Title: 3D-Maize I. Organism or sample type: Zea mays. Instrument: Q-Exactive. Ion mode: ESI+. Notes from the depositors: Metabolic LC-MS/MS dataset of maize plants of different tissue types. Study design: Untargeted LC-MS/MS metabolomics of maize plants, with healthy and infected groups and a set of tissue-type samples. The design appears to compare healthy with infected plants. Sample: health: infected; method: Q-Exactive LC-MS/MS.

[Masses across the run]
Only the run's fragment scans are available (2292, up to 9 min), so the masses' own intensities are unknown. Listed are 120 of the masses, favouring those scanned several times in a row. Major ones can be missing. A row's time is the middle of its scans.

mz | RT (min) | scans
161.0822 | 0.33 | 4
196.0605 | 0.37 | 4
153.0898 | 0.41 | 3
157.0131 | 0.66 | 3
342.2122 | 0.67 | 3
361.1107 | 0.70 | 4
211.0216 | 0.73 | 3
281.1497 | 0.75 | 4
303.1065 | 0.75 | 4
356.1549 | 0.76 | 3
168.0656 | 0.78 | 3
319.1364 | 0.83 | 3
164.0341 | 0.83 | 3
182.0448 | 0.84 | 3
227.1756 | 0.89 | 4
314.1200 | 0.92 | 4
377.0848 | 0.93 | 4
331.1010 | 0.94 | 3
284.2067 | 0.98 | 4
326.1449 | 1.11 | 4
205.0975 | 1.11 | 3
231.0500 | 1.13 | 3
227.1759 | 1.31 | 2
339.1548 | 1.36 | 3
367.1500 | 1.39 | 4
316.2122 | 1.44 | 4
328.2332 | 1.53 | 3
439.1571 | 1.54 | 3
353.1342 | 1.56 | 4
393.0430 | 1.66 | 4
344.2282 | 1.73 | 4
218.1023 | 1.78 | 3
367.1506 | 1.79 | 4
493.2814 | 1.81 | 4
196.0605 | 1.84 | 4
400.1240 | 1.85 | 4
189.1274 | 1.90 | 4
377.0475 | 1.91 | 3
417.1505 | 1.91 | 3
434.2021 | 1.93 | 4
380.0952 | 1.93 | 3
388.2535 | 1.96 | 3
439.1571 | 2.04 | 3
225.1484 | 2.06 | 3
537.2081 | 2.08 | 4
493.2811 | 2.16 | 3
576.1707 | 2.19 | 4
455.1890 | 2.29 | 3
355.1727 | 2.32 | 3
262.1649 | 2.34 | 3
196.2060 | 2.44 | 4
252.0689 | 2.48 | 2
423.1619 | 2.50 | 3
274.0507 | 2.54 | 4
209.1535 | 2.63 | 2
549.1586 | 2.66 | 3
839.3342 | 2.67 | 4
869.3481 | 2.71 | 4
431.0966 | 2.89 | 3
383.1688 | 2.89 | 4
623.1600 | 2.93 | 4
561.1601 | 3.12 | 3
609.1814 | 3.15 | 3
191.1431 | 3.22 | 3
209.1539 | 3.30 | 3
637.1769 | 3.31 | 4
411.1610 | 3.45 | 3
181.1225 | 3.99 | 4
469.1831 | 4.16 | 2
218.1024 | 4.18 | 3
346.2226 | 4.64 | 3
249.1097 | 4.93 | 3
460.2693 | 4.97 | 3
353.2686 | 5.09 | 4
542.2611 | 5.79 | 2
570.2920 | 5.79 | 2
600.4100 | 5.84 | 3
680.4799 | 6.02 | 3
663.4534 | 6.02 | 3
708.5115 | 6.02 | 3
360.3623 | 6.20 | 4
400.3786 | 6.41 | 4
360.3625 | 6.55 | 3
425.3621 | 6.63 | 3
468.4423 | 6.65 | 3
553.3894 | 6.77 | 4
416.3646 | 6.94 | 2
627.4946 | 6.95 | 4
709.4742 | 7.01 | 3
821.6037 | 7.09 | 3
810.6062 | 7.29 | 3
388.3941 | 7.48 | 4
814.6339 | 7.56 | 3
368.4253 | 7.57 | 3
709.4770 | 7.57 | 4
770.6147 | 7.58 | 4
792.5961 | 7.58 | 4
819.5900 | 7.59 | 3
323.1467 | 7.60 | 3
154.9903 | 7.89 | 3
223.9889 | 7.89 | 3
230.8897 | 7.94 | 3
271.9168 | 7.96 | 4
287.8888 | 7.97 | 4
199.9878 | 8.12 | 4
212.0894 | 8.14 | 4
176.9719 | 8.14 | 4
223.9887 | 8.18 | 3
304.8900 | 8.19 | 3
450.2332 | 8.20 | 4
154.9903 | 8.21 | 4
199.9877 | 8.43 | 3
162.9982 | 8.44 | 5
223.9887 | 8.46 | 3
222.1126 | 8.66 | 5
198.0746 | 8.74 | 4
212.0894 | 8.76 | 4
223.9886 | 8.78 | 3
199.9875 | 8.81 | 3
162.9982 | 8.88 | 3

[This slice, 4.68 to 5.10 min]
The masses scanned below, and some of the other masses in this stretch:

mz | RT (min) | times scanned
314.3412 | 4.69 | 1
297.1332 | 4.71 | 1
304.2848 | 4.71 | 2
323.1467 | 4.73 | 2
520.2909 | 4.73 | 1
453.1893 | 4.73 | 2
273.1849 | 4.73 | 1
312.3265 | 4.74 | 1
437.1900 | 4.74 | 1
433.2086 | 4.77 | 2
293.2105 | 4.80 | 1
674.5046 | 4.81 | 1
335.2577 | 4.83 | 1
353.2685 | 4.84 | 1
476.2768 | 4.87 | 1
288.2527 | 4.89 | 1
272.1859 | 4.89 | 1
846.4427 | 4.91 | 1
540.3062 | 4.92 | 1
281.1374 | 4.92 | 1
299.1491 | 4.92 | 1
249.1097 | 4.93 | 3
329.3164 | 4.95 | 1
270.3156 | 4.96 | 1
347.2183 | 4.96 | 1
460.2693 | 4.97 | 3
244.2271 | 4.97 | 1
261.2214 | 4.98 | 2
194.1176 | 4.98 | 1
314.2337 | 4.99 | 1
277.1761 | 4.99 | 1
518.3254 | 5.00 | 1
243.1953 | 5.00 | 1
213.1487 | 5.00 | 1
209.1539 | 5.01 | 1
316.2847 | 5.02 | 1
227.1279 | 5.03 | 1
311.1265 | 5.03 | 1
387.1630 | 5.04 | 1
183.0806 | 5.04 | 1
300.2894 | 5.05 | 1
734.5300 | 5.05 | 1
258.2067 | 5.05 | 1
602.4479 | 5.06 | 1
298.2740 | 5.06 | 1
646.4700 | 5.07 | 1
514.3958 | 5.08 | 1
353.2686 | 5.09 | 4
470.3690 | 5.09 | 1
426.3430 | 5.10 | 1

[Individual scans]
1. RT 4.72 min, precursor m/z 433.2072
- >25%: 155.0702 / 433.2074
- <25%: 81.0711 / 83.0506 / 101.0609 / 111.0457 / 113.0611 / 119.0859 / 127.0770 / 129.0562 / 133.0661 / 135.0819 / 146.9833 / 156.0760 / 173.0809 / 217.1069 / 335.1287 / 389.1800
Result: Ion formula C20H33O10+; adduct and structure open. This ion alone may not settle the call.
Annotated peaks:
- 433.2074 = C20H33O10+ (precursor)
- 389.1800 = C18H29O9+ (C2H4O lost)
- 217.1069 = C10H17O5+
- 173.0809 = C8H13O4+
- 155.0702 = C8H11O3+
- 119.0859 = C9H11+

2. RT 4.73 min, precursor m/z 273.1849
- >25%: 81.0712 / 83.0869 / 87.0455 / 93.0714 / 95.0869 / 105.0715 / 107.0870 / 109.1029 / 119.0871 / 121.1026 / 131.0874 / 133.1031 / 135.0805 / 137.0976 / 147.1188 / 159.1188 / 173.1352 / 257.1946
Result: Ion formula C18H25O2+; adduct and structure open.

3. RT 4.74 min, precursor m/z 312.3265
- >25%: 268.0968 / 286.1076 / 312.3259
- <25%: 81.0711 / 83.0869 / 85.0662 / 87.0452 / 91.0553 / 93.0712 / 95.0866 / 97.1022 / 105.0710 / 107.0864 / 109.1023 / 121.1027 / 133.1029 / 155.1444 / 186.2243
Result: Best ion formula, uncertain: C20H42NO+. This scan alone may not settle the call.

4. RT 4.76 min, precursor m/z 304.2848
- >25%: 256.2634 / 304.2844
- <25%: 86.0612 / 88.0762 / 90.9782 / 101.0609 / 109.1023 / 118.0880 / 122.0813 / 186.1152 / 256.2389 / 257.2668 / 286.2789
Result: Ion formula C17H38NO3+; adduct and structure open.
Annotated peaks:
- 304.2844 = C17H38NO3+ (precursor)
- 256.2634 = C16H34NO+ (CH4O2 lost)
- 122.0813 = C4H12NO3+
- 88.0762 = C4H10NO+

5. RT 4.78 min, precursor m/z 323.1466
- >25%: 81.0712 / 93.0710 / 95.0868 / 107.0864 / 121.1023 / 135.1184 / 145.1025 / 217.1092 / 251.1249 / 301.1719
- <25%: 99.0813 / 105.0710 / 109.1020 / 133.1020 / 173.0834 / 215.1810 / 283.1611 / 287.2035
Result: By mass alone: 133.1020 C10H13+, 109.1020 C8H13+, 107.0864 C8H11+, 99.0813 C6H11O+.

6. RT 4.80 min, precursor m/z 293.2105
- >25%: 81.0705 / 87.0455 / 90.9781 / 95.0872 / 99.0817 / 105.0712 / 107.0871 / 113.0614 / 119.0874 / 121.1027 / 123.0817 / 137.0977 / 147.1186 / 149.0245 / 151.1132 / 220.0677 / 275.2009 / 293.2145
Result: Losses from the precursor: H2O to 275.2009. By mass alone: 81.0705 C6H9+.

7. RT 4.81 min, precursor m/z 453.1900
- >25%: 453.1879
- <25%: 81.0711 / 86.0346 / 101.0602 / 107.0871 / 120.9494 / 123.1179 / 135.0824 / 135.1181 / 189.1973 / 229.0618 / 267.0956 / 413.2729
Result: Best ion formula, uncertain: C24H30NaO7+. This scan alone may not settle the call.

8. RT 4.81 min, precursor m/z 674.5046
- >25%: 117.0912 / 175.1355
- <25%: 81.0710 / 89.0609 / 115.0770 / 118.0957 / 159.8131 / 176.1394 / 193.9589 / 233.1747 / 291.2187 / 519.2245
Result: Ion formula C33H72NO12+; adduct and structure open. Class: Organooxygen compounds.
Annotated peaks:
- 233.1747 = C12H25O4+
- 175.1355 = C12H17N+•
- 117.0912 = C6H13O2+
- 81.0710 = C6H9+

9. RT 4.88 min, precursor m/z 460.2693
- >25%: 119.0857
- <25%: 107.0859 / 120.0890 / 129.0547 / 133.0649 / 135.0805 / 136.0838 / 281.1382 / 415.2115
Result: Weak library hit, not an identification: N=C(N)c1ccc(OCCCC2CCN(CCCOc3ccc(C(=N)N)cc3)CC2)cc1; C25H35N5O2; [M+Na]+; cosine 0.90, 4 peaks. By mass alone: 119.0857 C9H11+, 107.0859 C8H11+.

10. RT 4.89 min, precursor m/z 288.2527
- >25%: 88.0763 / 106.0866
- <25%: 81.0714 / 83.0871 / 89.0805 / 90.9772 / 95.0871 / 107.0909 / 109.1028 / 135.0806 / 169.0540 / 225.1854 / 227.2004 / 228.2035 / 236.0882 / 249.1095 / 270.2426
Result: [M+H]+ of C16H33NO3: Lauryl diethanolamide, CCCCCCCCCCCC(=O)N(CCO)CCO, or an isomer much like it. Class: Fatty Acyls.
Candidates for C16H33NO3 [M+H]+, with the chance of each:
- Lauryl diethanolamide, CCCCCCCCCCCC(=O)N(CCO)CCO, p=0.15
- none of these, p=0.85
Annotated peaks:
- 227.2004 = C14H27O2+ (C2H7NO lost)
- 106.0866 = C4H12NO2+
- 88.0763 = C4H10NO+

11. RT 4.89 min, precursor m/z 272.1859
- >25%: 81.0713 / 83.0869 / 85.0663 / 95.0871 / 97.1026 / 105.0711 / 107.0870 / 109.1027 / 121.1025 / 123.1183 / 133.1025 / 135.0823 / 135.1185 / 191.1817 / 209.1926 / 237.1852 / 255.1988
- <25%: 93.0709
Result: Best ion formula, uncertain: C14H26NO4+. This scan alone may not settle the call.

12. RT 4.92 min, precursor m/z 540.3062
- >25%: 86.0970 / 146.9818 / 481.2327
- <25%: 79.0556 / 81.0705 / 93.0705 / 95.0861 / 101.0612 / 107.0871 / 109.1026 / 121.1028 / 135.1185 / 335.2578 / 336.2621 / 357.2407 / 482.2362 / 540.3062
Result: Tentatively the lipid LPC 18:3 (C26H48NO7P, [M+Na]+).
Annotated peaks:
- 540.3062 = C26H48NNaO7P+ (precursor)
- 481.2327 = C23H39NaO7P+ (C3H9N lost)
- 146.9818 = C2H5NaO4P+
- 95.0861 = C7H11+
- 93.0705 = C7H9+
- 86.0970 = C5H12N+
- 81.0705 = C6H9+

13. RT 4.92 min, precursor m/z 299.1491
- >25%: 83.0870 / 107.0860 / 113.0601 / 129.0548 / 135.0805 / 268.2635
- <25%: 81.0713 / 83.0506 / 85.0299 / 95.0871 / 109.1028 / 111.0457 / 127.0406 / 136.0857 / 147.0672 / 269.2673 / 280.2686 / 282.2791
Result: Ion formula C15H23O6+; adduct and structure open. This scan alone may not settle the call.

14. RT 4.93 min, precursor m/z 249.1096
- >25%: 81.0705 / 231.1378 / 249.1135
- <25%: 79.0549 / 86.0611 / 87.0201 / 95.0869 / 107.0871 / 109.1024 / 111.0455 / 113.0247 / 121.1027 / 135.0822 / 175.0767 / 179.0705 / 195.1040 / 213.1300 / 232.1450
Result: By mass alone: 81.0705 C6H9+, 79.0549 C6H7+.

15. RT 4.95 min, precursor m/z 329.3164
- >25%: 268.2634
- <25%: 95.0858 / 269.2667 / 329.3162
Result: [M+H]+ of C19H40N2O2; probably N,N-dimethyl-3-(tetradecanoylamino)propan-1-amine oxide, CCCCCCCCCCCCCC(=O)NCCC[N+](C)(C)[O-] or a near isomer. Class: Fatty Acyls.
Annotated peaks:
- 329.3162 = C19H41N2O2+ (precursor)
- 268.2634 = C17H34NO+ (C2H7NO lost)

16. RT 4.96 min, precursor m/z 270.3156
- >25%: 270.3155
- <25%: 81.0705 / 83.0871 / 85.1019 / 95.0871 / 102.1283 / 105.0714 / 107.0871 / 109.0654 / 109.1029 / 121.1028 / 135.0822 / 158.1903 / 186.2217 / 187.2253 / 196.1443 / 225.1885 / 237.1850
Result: Ion formula C18H40N+; adduct and structure open. Class: Organonitrogen compounds.
Annotated peaks:
- 270.3155 = C18H40N+ (precursor)
- 186.2217 = C12H28N+ (C6H12 lost)
- 158.1903 = C10H24N+
- 102.1283 = C6H16N+
- 85.1019 = C6H13+

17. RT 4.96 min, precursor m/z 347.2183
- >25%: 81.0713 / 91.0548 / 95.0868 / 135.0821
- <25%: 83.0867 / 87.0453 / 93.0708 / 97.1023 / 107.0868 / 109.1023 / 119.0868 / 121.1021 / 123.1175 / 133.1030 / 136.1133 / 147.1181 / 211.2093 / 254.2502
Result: Best ion formula, uncertain: C19H32NaO4+.

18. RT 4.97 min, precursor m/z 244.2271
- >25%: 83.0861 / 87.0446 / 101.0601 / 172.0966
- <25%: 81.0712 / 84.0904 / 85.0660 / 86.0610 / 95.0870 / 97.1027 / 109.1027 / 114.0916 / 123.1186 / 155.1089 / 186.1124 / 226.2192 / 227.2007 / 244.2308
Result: Ion formula C14H30NO2+; adduct and structure open.
Annotated peaks:
- 227.2007 = C14H27O2+ (NH3 lost)
- 114.0916 = C6H12NO+
- 101.0601 = C5H9O2+
- 87.0446 = C4H7O2+
- 83.0861 = C6H11+

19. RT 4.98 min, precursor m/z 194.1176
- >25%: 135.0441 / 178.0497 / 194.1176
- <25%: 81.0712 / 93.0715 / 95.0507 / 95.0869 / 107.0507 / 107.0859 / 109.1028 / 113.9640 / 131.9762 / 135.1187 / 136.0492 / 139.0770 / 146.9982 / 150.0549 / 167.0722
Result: Likely formula C11H15NO2 ([M+H]+, ion C11H16NO2+). This scan alone may not settle the call.
Annotated peaks:
- 194.1176 = C11H16NO2+ (precursor)
- 150.0549 = C8H8NO2+ (C3H8 lost)
- 135.0441 = C8H7O2+ (C3H9N lost)
- 107.0859 = C8H11+ (C3H5NO2 lost)

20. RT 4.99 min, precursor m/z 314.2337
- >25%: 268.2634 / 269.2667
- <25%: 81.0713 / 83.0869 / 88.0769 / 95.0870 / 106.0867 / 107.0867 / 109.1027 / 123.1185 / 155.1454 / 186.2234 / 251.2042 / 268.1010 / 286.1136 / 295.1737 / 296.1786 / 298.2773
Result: Best ion formula, uncertain: C17H32NO4+.

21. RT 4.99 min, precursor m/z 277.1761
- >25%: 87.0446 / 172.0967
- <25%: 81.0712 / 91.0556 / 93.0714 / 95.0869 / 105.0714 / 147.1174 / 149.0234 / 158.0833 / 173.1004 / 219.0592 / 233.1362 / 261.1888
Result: Best ion formula, uncertain: C12H25N2O5+. This scan alone may not settle the call.
Annotated peaks:
- 172.0967 = C8H14NO3+
- 149.0234 = C8H5O3+
- 87.0446 = C4H7O2+

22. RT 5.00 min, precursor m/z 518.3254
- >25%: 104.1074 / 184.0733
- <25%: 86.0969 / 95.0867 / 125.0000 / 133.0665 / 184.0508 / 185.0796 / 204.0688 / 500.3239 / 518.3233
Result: Comes out with scan 12, and together they fit one molecule, C26H48NO7P, as [M+Na]+ there and [M+H]+ here. [M+H]+ of LPC 18:3, C26H48NO7P (rule-based lipid annotation).
Annotated peaks:
- 518.3233 = C26H49NO7P+ (precursor)
- 184.0733 = C5H15NO4P+
- 125.0000 = C2H6O4P+
- 104.1074 = C5H14NO+
- 86.0969 = C5H12N+

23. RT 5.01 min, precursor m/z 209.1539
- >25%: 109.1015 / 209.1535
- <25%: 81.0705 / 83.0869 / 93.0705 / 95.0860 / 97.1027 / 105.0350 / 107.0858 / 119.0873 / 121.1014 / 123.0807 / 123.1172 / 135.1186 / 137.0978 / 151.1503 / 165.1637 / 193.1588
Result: Ion formula C13H21O2+; adduct and structure open.
Annotated peaks:
- 209.1535 = C13H21O2+ (precursor)
- 165.1637 = C12H21+ (CO2 lost)
- 123.1172 = C9H15+ (C4H6O2 lost)
- 123.0807 = C8H11O+ (C5H10O lost)
- 121.1014 = C9H13+ (C4H8O2 lost)
- 109.1015 = C8H13+
- 107.0858 = C8H11+
- 95.0860 = C7H11+
- 93.0705 = C7H9+
- 81.0705 = C6H9+

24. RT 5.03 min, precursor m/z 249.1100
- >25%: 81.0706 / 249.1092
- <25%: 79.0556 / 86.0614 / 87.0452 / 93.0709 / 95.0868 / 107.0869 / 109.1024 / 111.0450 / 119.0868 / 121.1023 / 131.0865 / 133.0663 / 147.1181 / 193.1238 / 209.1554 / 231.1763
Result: Best ion formula, uncertain: C12H18NaO4+.

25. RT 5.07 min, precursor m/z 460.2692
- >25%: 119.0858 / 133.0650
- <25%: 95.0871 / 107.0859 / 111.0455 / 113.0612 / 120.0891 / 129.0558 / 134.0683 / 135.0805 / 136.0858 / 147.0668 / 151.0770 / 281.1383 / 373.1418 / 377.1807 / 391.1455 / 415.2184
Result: Likely formula C26H34O6 ([M+NH4]+, ion C26H38NO6+). This scan alone may not settle the call.
Annotated peaks:
- 281.1383 = C15H21O5+
- 135.0805 = C9H11O+
- 133.0650 = C9H9O+
- 119.0858 = C9H11+
- 107.0859 = C8H11+

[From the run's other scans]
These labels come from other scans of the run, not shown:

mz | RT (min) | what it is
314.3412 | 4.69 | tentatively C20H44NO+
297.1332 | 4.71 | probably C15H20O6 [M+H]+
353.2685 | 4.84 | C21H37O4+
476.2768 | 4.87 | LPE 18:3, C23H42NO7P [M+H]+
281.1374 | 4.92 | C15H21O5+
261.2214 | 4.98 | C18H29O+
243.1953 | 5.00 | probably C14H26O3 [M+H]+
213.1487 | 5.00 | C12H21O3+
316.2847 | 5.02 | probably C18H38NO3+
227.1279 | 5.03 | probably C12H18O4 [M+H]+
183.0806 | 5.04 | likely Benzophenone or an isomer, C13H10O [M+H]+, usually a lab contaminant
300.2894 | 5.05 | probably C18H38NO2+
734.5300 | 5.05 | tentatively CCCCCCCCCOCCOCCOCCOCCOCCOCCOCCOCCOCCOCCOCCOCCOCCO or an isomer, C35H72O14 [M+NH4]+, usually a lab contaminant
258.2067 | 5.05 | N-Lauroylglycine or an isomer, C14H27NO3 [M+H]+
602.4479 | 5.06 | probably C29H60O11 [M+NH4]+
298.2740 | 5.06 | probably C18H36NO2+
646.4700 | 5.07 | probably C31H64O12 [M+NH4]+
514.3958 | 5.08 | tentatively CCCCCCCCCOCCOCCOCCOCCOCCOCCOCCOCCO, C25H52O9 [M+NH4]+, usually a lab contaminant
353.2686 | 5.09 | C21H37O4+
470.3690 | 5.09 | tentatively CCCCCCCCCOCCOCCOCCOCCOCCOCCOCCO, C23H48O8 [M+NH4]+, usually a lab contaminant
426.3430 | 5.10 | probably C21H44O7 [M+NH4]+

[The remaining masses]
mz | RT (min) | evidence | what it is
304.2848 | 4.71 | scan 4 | C17H38NO3+
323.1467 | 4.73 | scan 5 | not assigned
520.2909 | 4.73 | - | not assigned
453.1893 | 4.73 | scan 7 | tentatively C24H30NaO7+
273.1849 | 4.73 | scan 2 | probably C18H25O2+
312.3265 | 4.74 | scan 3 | tentatively C20H42NO+
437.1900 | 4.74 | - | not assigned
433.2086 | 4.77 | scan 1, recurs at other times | probably C20H33O10+ (perhaps background, or a peak's tail)
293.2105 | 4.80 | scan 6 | not assigned
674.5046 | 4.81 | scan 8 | C33H72NO12+
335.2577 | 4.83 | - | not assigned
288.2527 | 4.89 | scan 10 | Lauryl diethanolamide or an isomer, C16H33NO3 [M+H]+, usually a lab contaminant
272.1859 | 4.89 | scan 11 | tentatively C14H26NO4+
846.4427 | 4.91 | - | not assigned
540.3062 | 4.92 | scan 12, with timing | probably [M+Na]+ of the molecule that gives 518.3254 (LPC 18:3)
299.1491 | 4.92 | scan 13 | probably C15H23O6+
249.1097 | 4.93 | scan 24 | tentatively C12H18NaO4+
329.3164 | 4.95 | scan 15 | likely N,N-dimethyl-3-(tetradecanoylamino)propan-1-amine oxide or an isomer, C19H40N2O2 [M+H]+, usually a lab contaminant
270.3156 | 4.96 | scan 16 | C18H40N+
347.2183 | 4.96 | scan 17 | tentatively C19H32NaO4+
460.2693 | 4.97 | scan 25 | probably C26H34O6 [M+NH4]+
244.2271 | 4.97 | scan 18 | C14H30NO2+
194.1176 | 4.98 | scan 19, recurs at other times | probably C11H15NO2 [M+H]+ (perhaps background, or a peak's tail)
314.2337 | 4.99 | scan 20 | tentatively C17H32NO4+
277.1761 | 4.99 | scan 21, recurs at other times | tentatively C12H25N2O5+ (perhaps background, or a peak's tail)
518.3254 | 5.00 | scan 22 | LPC 18:3, C26H48NO7P [M+H]+
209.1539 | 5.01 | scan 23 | C13H21O2+
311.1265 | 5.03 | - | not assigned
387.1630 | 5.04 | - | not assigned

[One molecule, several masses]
- At 5.00 min, 2 masses probably come from one molecule, LPC 18:3 (C26H48NO7P): 518.3254 [M+H]+ and 540.3062 [M+Na]+.